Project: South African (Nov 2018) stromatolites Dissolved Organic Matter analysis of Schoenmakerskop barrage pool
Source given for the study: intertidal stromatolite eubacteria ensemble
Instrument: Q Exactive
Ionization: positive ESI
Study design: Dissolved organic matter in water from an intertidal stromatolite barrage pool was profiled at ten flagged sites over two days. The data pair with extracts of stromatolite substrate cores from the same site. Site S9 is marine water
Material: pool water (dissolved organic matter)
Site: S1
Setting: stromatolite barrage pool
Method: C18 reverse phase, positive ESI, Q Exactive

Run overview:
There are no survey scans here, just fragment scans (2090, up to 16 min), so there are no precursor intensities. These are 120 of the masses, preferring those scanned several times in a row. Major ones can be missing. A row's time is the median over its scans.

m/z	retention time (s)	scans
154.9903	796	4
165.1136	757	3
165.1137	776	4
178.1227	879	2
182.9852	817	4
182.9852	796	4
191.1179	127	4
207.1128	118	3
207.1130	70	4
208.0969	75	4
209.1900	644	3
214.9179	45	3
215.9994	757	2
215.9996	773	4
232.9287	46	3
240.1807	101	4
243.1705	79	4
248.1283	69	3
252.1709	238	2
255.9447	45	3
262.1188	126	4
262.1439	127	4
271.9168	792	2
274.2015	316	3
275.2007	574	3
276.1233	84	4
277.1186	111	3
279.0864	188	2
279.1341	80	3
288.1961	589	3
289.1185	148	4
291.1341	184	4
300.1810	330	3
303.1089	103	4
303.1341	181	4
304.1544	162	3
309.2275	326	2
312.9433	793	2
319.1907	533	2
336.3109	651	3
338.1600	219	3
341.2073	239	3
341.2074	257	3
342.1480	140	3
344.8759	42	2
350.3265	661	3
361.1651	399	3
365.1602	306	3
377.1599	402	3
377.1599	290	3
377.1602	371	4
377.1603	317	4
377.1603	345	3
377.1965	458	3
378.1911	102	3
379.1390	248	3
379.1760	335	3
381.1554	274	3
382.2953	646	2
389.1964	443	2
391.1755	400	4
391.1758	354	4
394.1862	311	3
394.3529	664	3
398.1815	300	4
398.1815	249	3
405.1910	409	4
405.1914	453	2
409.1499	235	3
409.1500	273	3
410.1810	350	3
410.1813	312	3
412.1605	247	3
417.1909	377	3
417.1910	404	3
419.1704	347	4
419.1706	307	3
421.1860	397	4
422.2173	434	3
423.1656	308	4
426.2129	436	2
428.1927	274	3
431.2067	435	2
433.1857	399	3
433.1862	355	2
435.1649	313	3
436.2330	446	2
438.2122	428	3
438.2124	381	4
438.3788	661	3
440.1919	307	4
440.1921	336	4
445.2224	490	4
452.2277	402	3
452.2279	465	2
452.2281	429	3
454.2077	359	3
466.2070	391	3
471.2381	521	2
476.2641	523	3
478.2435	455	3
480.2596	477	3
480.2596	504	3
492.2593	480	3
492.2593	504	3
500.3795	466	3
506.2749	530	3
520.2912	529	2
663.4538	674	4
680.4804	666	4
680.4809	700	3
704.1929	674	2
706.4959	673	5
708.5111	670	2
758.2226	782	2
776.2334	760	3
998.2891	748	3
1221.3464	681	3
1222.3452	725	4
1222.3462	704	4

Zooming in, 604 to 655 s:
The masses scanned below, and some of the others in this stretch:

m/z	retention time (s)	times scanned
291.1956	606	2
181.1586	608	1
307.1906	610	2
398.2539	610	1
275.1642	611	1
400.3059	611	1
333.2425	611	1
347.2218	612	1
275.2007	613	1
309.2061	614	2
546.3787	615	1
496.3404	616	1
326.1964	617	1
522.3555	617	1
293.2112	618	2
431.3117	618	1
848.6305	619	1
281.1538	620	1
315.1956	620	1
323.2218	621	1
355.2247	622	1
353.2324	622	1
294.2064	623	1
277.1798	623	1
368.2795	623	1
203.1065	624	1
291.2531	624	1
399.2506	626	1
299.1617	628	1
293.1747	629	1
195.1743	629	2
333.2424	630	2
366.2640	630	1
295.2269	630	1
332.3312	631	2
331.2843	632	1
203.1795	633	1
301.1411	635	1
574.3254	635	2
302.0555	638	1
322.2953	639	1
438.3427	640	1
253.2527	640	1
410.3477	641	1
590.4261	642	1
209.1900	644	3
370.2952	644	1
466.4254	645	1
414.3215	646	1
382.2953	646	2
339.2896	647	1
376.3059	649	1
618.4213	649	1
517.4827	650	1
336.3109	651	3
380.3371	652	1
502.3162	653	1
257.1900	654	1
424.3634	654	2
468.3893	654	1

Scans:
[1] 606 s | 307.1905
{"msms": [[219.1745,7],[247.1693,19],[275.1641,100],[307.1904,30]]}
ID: Ion formula C18H27O4+; adduct and structure open. Confidence 0.99.
Peak assignments: 219.1745 C15H23O+ loss of C3H4O3; 247.1693 C16H23O2+ loss of C2H4O2; 275.1641 C17H23O3+ loss of CH4O; 307.1904 C18H27O4+ precursor

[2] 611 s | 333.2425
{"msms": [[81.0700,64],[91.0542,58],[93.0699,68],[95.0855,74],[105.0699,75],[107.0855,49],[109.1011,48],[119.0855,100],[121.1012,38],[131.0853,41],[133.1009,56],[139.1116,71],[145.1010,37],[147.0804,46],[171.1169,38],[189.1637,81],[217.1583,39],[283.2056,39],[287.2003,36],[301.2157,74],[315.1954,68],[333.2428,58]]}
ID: Ion formula C21H33O3+; adduct and structure open. Confidence 1.00.
Peak assignments: 81.0700 C6H9+; 91.0542 C7H7+; 93.0699 C7H9+; 95.0855 C7H11+; 105.0699 C8H9+; 107.0855 C8H11+; 109.1011 C8H13+; 119.0855 C9H11+; 121.1012 C9H13+; 131.0853 C10H11+; 133.1009 C10H13+; 139.1116 C9H15O+ loss of C12H18O2; 145.1010 C11H13+ loss of C10H20O3; 147.0804 C10H11O+ loss of C11H22O2; 171.1169 C13H15+ loss of C8H18O3; 189.1637 C14H21+ loss of C7H12O3; 217.1583 C15H21O+ loss of C6H12O2; 283.2056 C20H27O+; 287.2003 C19H27O2+ loss of C2H6O; 301.2157 C20H29O2+ loss of CH4O; 333.2428 C21H33O3+ precursor

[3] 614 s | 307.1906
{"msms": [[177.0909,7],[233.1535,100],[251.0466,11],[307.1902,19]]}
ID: Ion formula C18H27O4+; adduct and structure open. Confidence 1.00.
Peak assignments: 177.0909 C11H13O2+ loss of C7H14O2; 233.1535 C15H21O2+ loss of C3H6O2; 307.1902 C18H27O4+ precursor

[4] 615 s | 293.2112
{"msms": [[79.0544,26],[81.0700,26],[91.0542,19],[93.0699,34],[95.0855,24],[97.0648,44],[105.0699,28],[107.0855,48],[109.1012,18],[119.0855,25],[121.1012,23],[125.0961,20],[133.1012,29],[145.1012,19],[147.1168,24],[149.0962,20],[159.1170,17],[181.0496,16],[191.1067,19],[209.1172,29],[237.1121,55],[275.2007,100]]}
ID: Ion formula C18H29O3+; adduct and structure open. Confidence 1.00. Class: Fatty Acyls.
Peak assignments: 79.0544 C6H7+; 81.0700 C6H9+; 91.0542 C7H7+; 93.0699 C7H9+; 95.0855 C7H11+ loss of C11H18O3; 97.0648 C6H9O+ loss of C12H20O2; 105.0699 C8H9+ loss of C10H20O3; 107.0855 C8H11+ loss of C10H18O3; 109.1012 C8H13+ loss of C10H16O3; 119.0855 C9H11+ loss of C9H18O3; 121.1012 C9H13+ loss of C9H16O3; 125.0961 C8H13O+ loss of C10H16O2; 133.1012 C10H13+ loss of C8H16O3; 145.1012 C11H13+ loss of C7H16O3; 147.1168 C11H15+ loss of C7H14O3; 149.0962 C10H13O+ loss of C8H16O2; 159.1170 C12H15+ loss of C6H14O3; 191.1067 C12H15O2+ loss of C6H14O; 209.1172 C12H17O3+ loss of C6H12; 275.2007 C18H27O2+ loss of H2O

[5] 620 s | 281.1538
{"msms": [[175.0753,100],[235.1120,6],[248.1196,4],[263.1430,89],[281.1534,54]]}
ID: Ion C19H21O2+, likely [M+H]+ of C19H20O2; structure open. Confidence 0.83.
Peak assignments: 175.0753 C11H11O2+ loss of C8H10; 235.1120 C17H15O+ loss of C2H6O; 263.1430 C19H19O+ loss of H2O; 281.1534 C19H21O2+ precursor

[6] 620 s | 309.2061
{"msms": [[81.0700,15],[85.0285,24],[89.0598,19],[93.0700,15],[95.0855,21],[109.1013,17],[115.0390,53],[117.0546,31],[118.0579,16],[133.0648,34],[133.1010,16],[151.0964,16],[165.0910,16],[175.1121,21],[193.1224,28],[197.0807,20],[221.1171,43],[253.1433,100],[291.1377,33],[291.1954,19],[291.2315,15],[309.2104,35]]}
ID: Ion formula C18H29O4+; adduct and structure open. Confidence 0.96.
Peak assignments: 81.0700 C6H9+; 85.0285 C4H5O2+; 93.0700 C7H9+; 95.0855 C7H11+; 109.1013 C8H13+; 115.0390 C5H7O3+ loss of C13H22O; 117.0546 C5H9O3+ loss of C13H20O; 133.0648 C9H9O+ loss of C9H20O3; 133.1010 C10H13+ loss of C8H16O4; 151.0964 C6H15O4+ loss of C12H14; 165.0910 C10H13O2+ loss of C8H16O2; 175.1121 C12H15O+ loss of C6H14O3; 193.1224 C12H17O2+ loss of C6H12O2; 197.0807 C10H13O4+ loss of C8H16; 221.1171 C13H17O3+ loss of C5H12O; 253.1433 C14H21O4+ loss of C4H8; 291.1954 C18H27O3+ loss of H2O

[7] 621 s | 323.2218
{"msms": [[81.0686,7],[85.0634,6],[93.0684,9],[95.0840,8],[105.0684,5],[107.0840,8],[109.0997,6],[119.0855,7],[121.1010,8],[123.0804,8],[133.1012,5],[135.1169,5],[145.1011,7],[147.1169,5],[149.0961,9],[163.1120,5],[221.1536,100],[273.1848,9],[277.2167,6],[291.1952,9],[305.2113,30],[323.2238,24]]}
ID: Ion formula C19H31O4+; adduct and structure open. Confidence 1.00.
Peak assignments: 119.0855 C9H11+; 121.1010 C9H13+; 123.0804 C8H11O+; 133.1012 C10H13+ loss of C9H18O4; 135.1169 C10H15+ loss of C9H16O4; 145.1011 C11H13+ loss of C8H18O4; 147.1169 C11H15+ loss of C8H16O4; 149.0961 C10H13O+ loss of C9H18O3; 163.1120 C11H15O+ loss of C8H16O3; 221.1536 C14H21O2+ loss of C5H10O2; 273.1848 C18H25O2+; 277.2167 C18H29O2+ loss of CH2O2; 291.1952 C18H27O3+ loss of CH4O; 305.2113 C19H29O3+ loss of H2O; 323.2238 C19H31O4+ precursor

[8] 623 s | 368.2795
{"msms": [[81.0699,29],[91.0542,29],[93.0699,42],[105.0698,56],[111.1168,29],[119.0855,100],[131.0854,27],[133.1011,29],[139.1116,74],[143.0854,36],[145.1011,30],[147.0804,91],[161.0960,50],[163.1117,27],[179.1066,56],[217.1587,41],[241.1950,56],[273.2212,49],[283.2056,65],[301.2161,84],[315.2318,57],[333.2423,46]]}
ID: Ion formula C21H38NO4+; adduct and structure open. Confidence 0.99.
Peak assignments: 81.0699 C6H9+; 91.0542 C7H7+; 93.0699 C7H9+; 105.0698 C8H9+; 111.1168 C8H15+; 119.0855 C9H11+; 131.0854 C10H11+; 133.1011 C10H13+; 139.1116 C9H15O+; 143.0854 C11H11+; 145.1011 C11H13+; 147.0804 C10H11O+; 161.0960 C11H13O+; 163.1117 C11H15O+; 179.1066 C11H15O2+ loss of C10H23NO2; 241.1950 C18H25+; 273.2212 C19H29O+; 283.2056 C20H27O+; 301.2161 C20H29O2+; 315.2318 C21H31O2+ loss of 2 H2O + NH3; 333.2423 C21H33O3+ loss of H2O + NH3

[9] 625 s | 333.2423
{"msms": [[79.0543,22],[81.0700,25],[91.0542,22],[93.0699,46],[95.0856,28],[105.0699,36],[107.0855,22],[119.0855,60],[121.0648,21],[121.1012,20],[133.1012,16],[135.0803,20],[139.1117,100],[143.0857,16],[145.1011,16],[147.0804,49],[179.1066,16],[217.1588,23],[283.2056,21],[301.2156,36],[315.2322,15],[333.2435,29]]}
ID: Ion formula C21H33O3+; adduct and structure open. This scan alone may not settle the call. Confidence 0.95.
Peak assignments: 79.0543 C6H7+; 81.0700 C6H9+; 91.0542 C7H7+; 93.0699 C7H9+; 95.0856 C7H11+; 105.0699 C8H9+; 107.0855 C8H11+; 119.0855 C9H11+; 121.0648 C8H9O+; 121.1012 C9H13+; 133.1012 C10H13+; 135.0803 C9H11O+ loss of C12H22O2; 139.1117 C9H15O+ loss of C12H18O2; 143.0857 C11H11+ loss of C10H22O3; 145.1011 C11H13+ loss of C10H20O3; 147.0804 C10H11O+ loss of C11H22O2; 179.1066 C11H15O2+ loss of C10H18O; 217.1588 C15H21O+ loss of C6H12O2; 283.2056 C20H27O+; 301.2156 C20H29O2+ loss of CH4O; 315.2322 C21H31O2+ loss of H2O; 333.2435 C21H33O3+ precursor

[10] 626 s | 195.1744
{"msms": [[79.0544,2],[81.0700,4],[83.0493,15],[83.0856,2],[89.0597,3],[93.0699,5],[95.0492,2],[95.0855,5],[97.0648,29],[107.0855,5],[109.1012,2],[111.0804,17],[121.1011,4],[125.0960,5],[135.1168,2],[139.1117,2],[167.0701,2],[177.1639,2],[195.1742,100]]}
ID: Ion formula C13H23O+; adduct and structure open. Confidence 1.00.
Peak assignments: 79.0544 C6H7+ loss of C7H16O; 81.0700 C6H9+ loss of C7H14O; 83.0493 C5H7O+ loss of C8H16; 83.0856 C6H11+ loss of C7H12O; 93.0699 C7H9+ loss of C6H14O; 95.0492 C6H7O+ loss of C7H16; 95.0855 C7H11+ loss of C6H12O; 97.0648 C6H9O+ loss of C7H14; 107.0855 C8H11+ loss of C5H12O; 109.1012 C8H13+ loss of C5H10O; 111.0804 C7H11O+ loss of C6H12; 121.1011 C9H13+ loss of C4H10O; 125.0960 C8H13O+ loss of C5H10; 135.1168 C10H15+ loss of C3H8O; 139.1117 C9H15O+ loss of C4H8; 177.1639 C13H21+ loss of H2O; 195.1742 C13H23O+ precursor

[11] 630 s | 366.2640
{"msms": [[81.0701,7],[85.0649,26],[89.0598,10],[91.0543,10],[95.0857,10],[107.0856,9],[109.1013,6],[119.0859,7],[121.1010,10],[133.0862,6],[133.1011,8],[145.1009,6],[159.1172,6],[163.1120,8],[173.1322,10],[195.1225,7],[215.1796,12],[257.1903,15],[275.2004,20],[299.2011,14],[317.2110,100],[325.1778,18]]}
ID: Ion formula C21H36NO4+; adduct and structure open. Confidence 0.98.
Peak assignments: 81.0701 C6H9+; 85.0649 C5H9O+; 91.0543 C7H7+; 95.0857 C7H11+; 107.0856 C8H11+; 109.1013 C8H13+; 119.0859 C9H11+; 121.1010 C9H13+; 133.1011 C10H13+; 145.1009 C11H13+; 159.1172 C12H15+; 163.1120 C11H15O+; 173.1322 C13H17+ loss of C8H19NO4; 215.1796 C16H23+ loss of C5H13NO4; 257.1903 C18H25O+; 275.2004 C18H27O2+ loss of C3H9NO2; 299.2011 C20H27O2+; 317.2110 C20H29O3+

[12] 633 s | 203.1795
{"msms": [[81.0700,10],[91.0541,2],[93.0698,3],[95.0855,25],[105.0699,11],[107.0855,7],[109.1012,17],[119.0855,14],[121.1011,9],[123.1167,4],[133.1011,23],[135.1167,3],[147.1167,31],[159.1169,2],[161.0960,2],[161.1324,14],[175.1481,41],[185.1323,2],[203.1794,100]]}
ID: Ion formula C15H23+; adduct and structure open. Confidence 1.00.
Peak assignments: 81.0700 C6H9+ loss of C9H14; 91.0541 C7H7+ loss of C8H16; 93.0698 C7H9+ loss of C8H14; 95.0855 C7H11+ loss of C8H12; 105.0699 C8H9+ loss of C7H14; 107.0855 C8H11+ loss of C7H12; 109.1012 C8H13+ loss of C7H10; 119.0855 C9H11+ loss of C6H12; 121.1011 C9H13+ loss of C6H10; 123.1167 C9H15+ loss of C6H8; 133.1011 C10H13+ loss of C5H10; 135.1167 C10H15+ loss of C5H8; 147.1167 C11H15+ loss of C4H8; 159.1169 C12H15+ loss of C3H8; 161.1324 C12H17+ loss of C3H6; 175.1481 C13H19+ loss of C2H4; 203.1794 C15H23+ precursor

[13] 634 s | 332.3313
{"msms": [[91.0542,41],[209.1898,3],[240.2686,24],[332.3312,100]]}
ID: Ion formula C23H42N+; adduct and structure open. Confidence 1.00. Class: Benzene and substituted derivatives.
Peak assignments: 91.0542 C7H7+; 240.2686 C16H34N+ loss of C7H8; 332.3312 C23H42N+ precursor

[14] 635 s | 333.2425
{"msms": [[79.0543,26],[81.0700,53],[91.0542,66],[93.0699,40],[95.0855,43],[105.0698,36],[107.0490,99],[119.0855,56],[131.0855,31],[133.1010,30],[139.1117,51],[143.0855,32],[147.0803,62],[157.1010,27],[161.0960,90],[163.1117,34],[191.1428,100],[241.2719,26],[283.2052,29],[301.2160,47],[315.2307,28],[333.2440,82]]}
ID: Ion formula C21H33O3+; adduct and structure open. Confidence 1.00.
Peak assignments: 79.0543 C6H7+; 81.0700 C6H9+; 91.0542 C7H7+; 93.0699 C7H9+; 95.0855 C7H11+; 105.0698 C8H9+; 107.0490 C7H7O+; 119.0855 C9H11+; 131.0855 C10H11+; 133.1010 C10H13+; 139.1117 C9H15O+ loss of C12H18O2; 143.0855 C11H11+ loss of C10H22O3; 147.0803 C10H11O+ loss of C11H22O2; 157.1010 C12H13+ loss of C9H20O3; 161.0960 C11H13O+ loss of C10H20O2; 163.1117 C11H15O+ loss of C10H18O2; 191.1428 C13H19O+ loss of C8H14O2; 283.2052 C20H27O+; 301.2160 C20H29O2+ loss of CH4O; 333.2440 C21H33O3+ precursor

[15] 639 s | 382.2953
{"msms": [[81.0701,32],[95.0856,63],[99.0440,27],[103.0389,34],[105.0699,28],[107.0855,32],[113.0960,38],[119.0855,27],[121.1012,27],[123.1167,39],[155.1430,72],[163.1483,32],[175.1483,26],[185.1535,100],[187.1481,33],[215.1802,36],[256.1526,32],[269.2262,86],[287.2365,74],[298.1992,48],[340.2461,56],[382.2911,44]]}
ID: Ion C22H40NO4+, likely [M+NH4]+ of C22H36O4; structure open. Confidence 0.97.
Peak assignments: 81.0701 C6H9+; 95.0856 C7H11+; 99.0440 C5H7O2+; 103.0389 C4H7O3+; 105.0699 C8H9+; 107.0855 C8H11+; 113.0960 C7H13O+; 119.0855 C9H11+; 121.1012 C9H13+; 123.1167 C9H15+; 155.1430 C10H19O+; 163.1483 C12H19+; 175.1483 C13H19+; 185.1535 C11H21O2+ loss of C11H19NO2; 187.1481 C14H19+; 269.2262 C20H29+; 287.2365 C20H31O+; 382.2911 C22H40NO4+ precursor

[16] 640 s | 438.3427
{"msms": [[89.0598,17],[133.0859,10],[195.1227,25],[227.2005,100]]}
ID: Ion C22H48NO7+, likely [M+NH4]+ of C22H44O7; structure open. Confidence 0.99.
Peak assignments: 89.0598 C4H9O2+; 133.0859 C6H13O3+; 195.1227 C8H19O5+; 227.2005 C14H27O2+
Ranked candidates for C22H44O7 [M+NH4]+: CCCCCCCCCCCC(=O)OCCOCCOCCOCCOCCO (44%); none of these (56%)

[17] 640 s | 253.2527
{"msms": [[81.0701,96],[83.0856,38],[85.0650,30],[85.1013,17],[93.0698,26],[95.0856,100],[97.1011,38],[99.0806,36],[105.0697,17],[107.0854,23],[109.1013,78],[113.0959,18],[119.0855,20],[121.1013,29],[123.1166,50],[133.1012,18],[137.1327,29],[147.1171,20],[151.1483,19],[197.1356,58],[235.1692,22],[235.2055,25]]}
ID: Ion formula C17H33O+; adduct and structure open. Confidence 0.99.
Peak assignments: 81.0701 C6H9+ loss of C11H24O; 83.0856 C6H11+ loss of C11H22O; 85.0650 C5H9O+ loss of C12H24; 85.1013 C6H13+ loss of C11H20O; 93.0698 C7H9+; 95.0856 C7H11+ loss of C10H22O; 97.1011 C7H13+ loss of C10H20O; 99.0806 C6H11O+ loss of C11H22; 107.0854 C8H11+; 109.1013 C8H13+ loss of C9H20O; 113.0959 C7H13O+ loss of C10H20; 121.1013 C9H13+; 123.1166 C9H15+ loss of C8H18O; 137.1327 C10H17+ loss of C7H16O; 151.1483 C11H19+ loss of C6H14O

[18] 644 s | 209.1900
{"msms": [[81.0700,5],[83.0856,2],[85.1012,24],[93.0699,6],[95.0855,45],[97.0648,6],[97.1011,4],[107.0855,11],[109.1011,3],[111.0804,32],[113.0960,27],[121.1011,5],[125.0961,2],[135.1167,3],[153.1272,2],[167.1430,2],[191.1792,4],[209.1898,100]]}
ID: Ion formula C14H25O+; adduct and structure open. Confidence 1.00.
Peak assignments: 81.0700 C6H9+ loss of C8H16O; 83.0856 C6H11+ loss of C8H14O; 85.1012 C6H13+ loss of C8H12O; 93.0699 C7H9+ loss of C7H16O; 95.0855 C7H11+ loss of C7H14O; 97.0648 C6H9O+ loss of C8H16; 97.1011 C7H13+ loss of C7H12O; 107.0855 C8H11+ loss of C6H14O; 109.1011 C8H13+ loss of C6H12O; 111.0804 C7H11O+ loss of C7H14; 113.0960 C7H13O+ loss of C7H12; 121.1011 C9H13+ loss of C5H12O; 125.0961 C8H13O+ loss of C6H12; 135.1167 C10H15+ loss of C4H10O; 153.1272 C10H17O+ loss of C4H8; 167.1430 C11H19O+ loss of C3H6; 191.1792 C14H23+ loss of H2O; 209.1898 C14H25O+ precursor

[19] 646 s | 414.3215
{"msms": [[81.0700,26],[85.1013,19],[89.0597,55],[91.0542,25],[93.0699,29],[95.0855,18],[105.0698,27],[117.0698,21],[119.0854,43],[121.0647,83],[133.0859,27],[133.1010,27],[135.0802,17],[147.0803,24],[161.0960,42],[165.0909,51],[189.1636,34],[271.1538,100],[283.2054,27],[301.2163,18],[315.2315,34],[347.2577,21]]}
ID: Ion formula C23H44NO5+; adduct and structure open. Confidence 0.90.
Peak assignments: 81.0700 C6H9+; 85.1013 C6H13+; 91.0542 C7H7+; 93.0699 C7H9+; 95.0855 C7H11+; 105.0698 C8H9+; 117.0698 C9H9+; 119.0854 C9H11+; 121.0647 C8H9O+; 133.1010 C10H13+; 135.0802 C9H11O+; 147.0803 C10H11O+; 161.0960 C11H13O+; 165.0909 C10H13O2+; 189.1636 C14H21+; 271.1538 C14H23O5+ loss of C9H21N; 283.2054 C20H27O+; 301.2163 C20H29O2+; 315.2315 C21H31O2+; 347.2577 C22H35O3+

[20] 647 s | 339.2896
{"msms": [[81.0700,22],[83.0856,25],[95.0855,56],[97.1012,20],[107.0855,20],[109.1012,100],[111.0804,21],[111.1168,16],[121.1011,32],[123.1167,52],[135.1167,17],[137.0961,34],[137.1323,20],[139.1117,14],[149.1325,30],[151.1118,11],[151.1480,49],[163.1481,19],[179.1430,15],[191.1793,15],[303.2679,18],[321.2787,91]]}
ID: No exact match. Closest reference: FA 18:2 ([M+H]+ 281.2475), shifted by +58.0419 (+C3H6O). That gives C21H38O3 ([M+H]+). The formula is firmer than the structure.
Peak assignments: 81.0700 C6H9+; 83.0856 C6H11+; 95.0855 C7H11+; 97.1012 C7H13+; 107.0855 C8H11+; 109.1012 C8H13+; 111.0804 C7H11O+; 111.1168 C8H15+; 121.1011 C9H13+; 123.1167 C9H15+; 135.1167 C10H15+; 137.0961 C9H13O+; 137.1323 C10H17+; 139.1117 C9H15O+; 149.1325 C11H17+ loss of C10H22O3; 151.1118 C10H15O+ loss of C11H24O2; 151.1480 C11H19+ loss of C10H20O3; 163.1481 C12H19+ loss of C9H20O3; 179.1430 C12H19O+ loss of C9H20O2; 303.2679 C21H35O+ loss of 2 H2O; 321.2787 C21H37O2+ loss of H2O

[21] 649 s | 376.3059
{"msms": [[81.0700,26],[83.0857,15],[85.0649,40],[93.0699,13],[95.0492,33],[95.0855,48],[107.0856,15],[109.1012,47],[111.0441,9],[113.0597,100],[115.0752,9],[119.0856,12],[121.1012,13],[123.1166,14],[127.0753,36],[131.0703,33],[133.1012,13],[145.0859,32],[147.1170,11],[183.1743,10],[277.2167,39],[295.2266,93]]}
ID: Ion C20H42NO5+, likely [M+NH4]+ of C20H38O5; structure open. Confidence 0.98.
Peak assignments: 81.0700 C6H9+; 83.0857 C6H11+; 85.0649 C5H9O+; 93.0699 C7H9+; 95.0492 C6H7O+; 95.0855 C7H11+; 107.0856 C8H11+; 109.1012 C8H13+; 111.0441 C6H7O2+; 113.0597 C6H9O2+; 115.0752 C6H11O2+; 119.0856 C9H11+; 121.1012 C9H13+; 123.1166 C9H15+; 127.0753 C7H11O2+; 131.0703 C6H11O3+; 133.1012 C10H13+; 145.0859 C7H13O3+; 147.1170 C11H15+; 183.1743 C12H23O+ loss of C8H19NO4; 277.2167 C18H29O2+; 295.2266 C18H31O3+

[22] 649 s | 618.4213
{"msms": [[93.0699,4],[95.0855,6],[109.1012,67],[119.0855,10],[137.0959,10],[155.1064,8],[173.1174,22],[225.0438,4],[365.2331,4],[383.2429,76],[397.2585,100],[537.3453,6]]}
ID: Ion C32H60NO10+, likely [M+NH4]+ of C32H56O10; structure open. Confidence 0.96.
Peak assignments: 93.0699 C7H9+; 95.0855 C7H11+; 109.1012 C8H13+; 119.0855 C9H11+; 137.0959 C9H13O+; 155.1064 C9H15O2+; 173.1174 C9H17O3+; 383.2429 C21H35O6+; 397.2585 C22H37O6+

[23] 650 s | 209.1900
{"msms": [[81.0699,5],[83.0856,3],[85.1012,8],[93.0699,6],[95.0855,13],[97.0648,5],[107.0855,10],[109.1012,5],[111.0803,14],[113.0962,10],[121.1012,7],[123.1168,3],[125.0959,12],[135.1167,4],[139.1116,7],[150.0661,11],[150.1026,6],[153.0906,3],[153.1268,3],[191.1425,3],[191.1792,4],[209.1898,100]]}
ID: Ion formula C14H25O+; adduct and structure open. Confidence 1.00.
Peak assignments: 81.0699 C6H9+ loss of C8H16O; 83.0856 C6H11+ loss of C8H14O; 85.1012 C6H13+ loss of C8H12O; 93.0699 C7H9+ loss of C7H16O; 95.0855 C7H11+ loss of C7H14O; 97.0648 C6H9O+ loss of C8H16; 107.0855 C8H11+ loss of C6H14O; 109.1012 C8H13+ loss of C6H12O; 111.0803 C7H11O+ loss of C7H14; 113.0962 C7H13O+ loss of C7H12; 121.1012 C9H13+ loss of C5H12O; 123.1168 C9H15+ loss of C5H10O; 125.0959 C8H13O+ loss of C6H12; 135.1167 C10H15+ loss of C4H10O; 139.1116 C9H15O+ loss of C5H10; 153.1268 C10H17O+ loss of C4H8; 191.1792 C14H23+ loss of H2O; 209.1898 C14H25O+ precursor

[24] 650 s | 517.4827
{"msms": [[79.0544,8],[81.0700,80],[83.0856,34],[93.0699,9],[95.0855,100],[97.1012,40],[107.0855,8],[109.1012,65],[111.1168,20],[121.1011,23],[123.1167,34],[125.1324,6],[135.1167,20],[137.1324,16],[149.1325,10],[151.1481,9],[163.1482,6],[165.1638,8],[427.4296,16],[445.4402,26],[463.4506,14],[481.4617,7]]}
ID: Ion C31H65O5+, likely [M+H]+ of C31H64O5; structure open. Confidence 0.97. Class: Fatty Acyls.
Peak assignments: 79.0544 C6H7+; 81.0700 C6H9+; 83.0856 C6H11+; 93.0699 C7H9+; 95.0855 C7H11+; 97.1012 C7H13+; 107.0855 C8H11+; 109.1012 C8H13+; 111.1168 C8H15+; 121.1011 C9H13+; 123.1167 C9H15+; 125.1324 C9H17+; 135.1167 C10H15+; 137.1324 C10H17+; 149.1325 C11H17+; 151.1481 C11H19+; 163.1482 C12H19+; 165.1638 C12H21+; 427.4296 C31H55+; 445.4402 C31H57O+; 463.4506 C31H59O2+ loss of 3 H2O; 481.4617 C31H61O3+ loss of 2 H2O

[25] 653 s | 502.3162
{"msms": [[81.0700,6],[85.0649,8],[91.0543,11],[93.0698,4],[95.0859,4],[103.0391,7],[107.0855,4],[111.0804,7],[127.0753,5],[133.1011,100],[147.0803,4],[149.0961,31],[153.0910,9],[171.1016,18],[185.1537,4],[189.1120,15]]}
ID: C29H40O6, [M+NH4]+: CCCc1ccc(C2OC(C(O)CO)C3OC(c4ccc(CCC)cc4)OC(CCC)C3O2)cc1 or an isomer (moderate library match). Compound class: Benzenoids / Benzene and substituted derivatives.
Peak assignments: 85.0649 C5H9O+; 91.0543 C7H7+; 133.1011 C10H13+; 147.0803 C10H11O+; 149.0961 C10H13O+; 153.0910 C9H13O2+; 171.1016 C9H15O3+; 189.1120 C9H17O4+

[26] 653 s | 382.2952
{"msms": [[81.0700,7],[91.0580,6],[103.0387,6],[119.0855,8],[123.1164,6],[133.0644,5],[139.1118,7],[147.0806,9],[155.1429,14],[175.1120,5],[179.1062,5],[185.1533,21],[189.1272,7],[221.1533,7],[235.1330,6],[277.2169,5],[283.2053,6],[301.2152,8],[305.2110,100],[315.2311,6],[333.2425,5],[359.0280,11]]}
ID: Tentative composition C22H40NO4+. Confidence 0.87.
Peak assignments: 81.0700 C6H9+; 103.0387 C4H7O3+; 119.0855 C9H11+; 123.1164 C9H15+; 133.0644 C9H9O+; 139.1118 C9H15O+; 147.0806 C10H11O+; 155.1429 C10H19O+; 175.1120 C12H15O+; 179.1062 C11H15O2+; 185.1533 C11H21O2+ loss of C11H19NO2; 189.1272 C13H17O+; 221.1533 C14H21O2+ loss of C8H19NO2; 277.2169 C18H29O2+ loss of C4H11NO2; 283.2053 C20H27O+; 301.2152 C20H29O2+; 305.2110 C19H29O3+; 315.2311 C21H31O2+; 333.2425 C21H33O3+
Ranked candidates for C22H36O4 [M+NH4]+: Ciprostene (calcium salt), CCCCCC(O)C=CC1C(O)CC2(C)CC(=CCCCC(=O)O)CC12 (10%); Carbaprostacyclin methyl ester, CCCCCC(O)C=CC1C(O)CC2CC(=CCCCC(=O)OC)CC21 (4%); Clinprost, CCCCCC(O)C=CC1C(O)CC2C=C(CCCCC(=O)OC)CC21 (4%); none of these (82%)

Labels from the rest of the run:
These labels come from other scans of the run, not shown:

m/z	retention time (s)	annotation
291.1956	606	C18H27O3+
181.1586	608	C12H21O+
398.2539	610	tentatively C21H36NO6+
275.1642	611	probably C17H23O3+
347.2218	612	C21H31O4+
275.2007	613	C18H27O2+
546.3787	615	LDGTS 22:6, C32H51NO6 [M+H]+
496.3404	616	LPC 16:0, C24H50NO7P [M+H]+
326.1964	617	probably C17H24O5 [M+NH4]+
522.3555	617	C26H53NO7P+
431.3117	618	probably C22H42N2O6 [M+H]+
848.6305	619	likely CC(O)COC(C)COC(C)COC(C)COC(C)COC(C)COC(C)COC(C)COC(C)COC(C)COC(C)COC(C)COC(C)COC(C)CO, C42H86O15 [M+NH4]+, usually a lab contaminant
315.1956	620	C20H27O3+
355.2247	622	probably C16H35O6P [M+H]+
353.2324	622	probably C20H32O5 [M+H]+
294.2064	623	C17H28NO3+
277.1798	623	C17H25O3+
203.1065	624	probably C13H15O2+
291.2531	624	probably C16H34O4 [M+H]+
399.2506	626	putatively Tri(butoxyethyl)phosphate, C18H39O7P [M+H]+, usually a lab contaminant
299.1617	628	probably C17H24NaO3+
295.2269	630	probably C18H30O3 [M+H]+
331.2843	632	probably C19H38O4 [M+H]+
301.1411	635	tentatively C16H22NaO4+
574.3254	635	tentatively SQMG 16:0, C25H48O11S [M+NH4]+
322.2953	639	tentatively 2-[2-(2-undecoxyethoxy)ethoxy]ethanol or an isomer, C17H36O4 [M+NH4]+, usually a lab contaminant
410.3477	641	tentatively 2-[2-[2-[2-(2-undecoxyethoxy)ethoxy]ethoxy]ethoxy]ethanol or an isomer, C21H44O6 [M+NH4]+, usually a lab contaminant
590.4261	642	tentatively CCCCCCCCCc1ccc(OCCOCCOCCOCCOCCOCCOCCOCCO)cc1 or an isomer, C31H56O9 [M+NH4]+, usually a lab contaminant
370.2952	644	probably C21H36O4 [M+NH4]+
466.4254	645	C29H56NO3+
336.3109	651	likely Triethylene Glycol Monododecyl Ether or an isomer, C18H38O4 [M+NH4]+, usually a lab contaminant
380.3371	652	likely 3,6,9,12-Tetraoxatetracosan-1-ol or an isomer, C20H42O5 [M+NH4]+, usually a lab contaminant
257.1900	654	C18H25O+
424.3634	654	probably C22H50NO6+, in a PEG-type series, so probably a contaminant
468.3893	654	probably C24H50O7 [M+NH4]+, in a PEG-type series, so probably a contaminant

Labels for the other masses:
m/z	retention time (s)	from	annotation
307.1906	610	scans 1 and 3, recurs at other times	C18H27O4+ (perhaps background, or a peak's tail)
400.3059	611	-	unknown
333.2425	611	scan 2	C21H33O3+
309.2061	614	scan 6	C18H29O4+
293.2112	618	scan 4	C18H29O3+
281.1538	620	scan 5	probably C19H20O2 [M+H]+
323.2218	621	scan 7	C19H31O4+
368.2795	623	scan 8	C21H38NO4+
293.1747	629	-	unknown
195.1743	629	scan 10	C13H23O+
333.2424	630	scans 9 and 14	probably C21H33O3+
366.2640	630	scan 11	C21H36NO4+
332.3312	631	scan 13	C23H42N+
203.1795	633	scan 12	C15H23+
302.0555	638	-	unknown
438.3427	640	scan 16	probably C22H44O7 [M+NH4]+
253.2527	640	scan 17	C17H33O+
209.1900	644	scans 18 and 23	C14H25O+
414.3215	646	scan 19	C23H44NO5+
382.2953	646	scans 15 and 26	probably C22H36O4 [M+NH4]+
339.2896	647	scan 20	probably C21H38O3 [M+H]+
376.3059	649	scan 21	probably C20H38O5 [M+NH4]+
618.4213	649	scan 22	probably C32H56O10 [M+NH4]+
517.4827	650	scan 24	probably C31H64O5 [M+H]+
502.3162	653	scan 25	tentatively CCCc1ccc(C2OC(C(O)CO)C3OC(c4ccc(CCC)cc4)OC(CCC)C3O2)cc1 or an isomer, C29H40O6 [M+NH4]+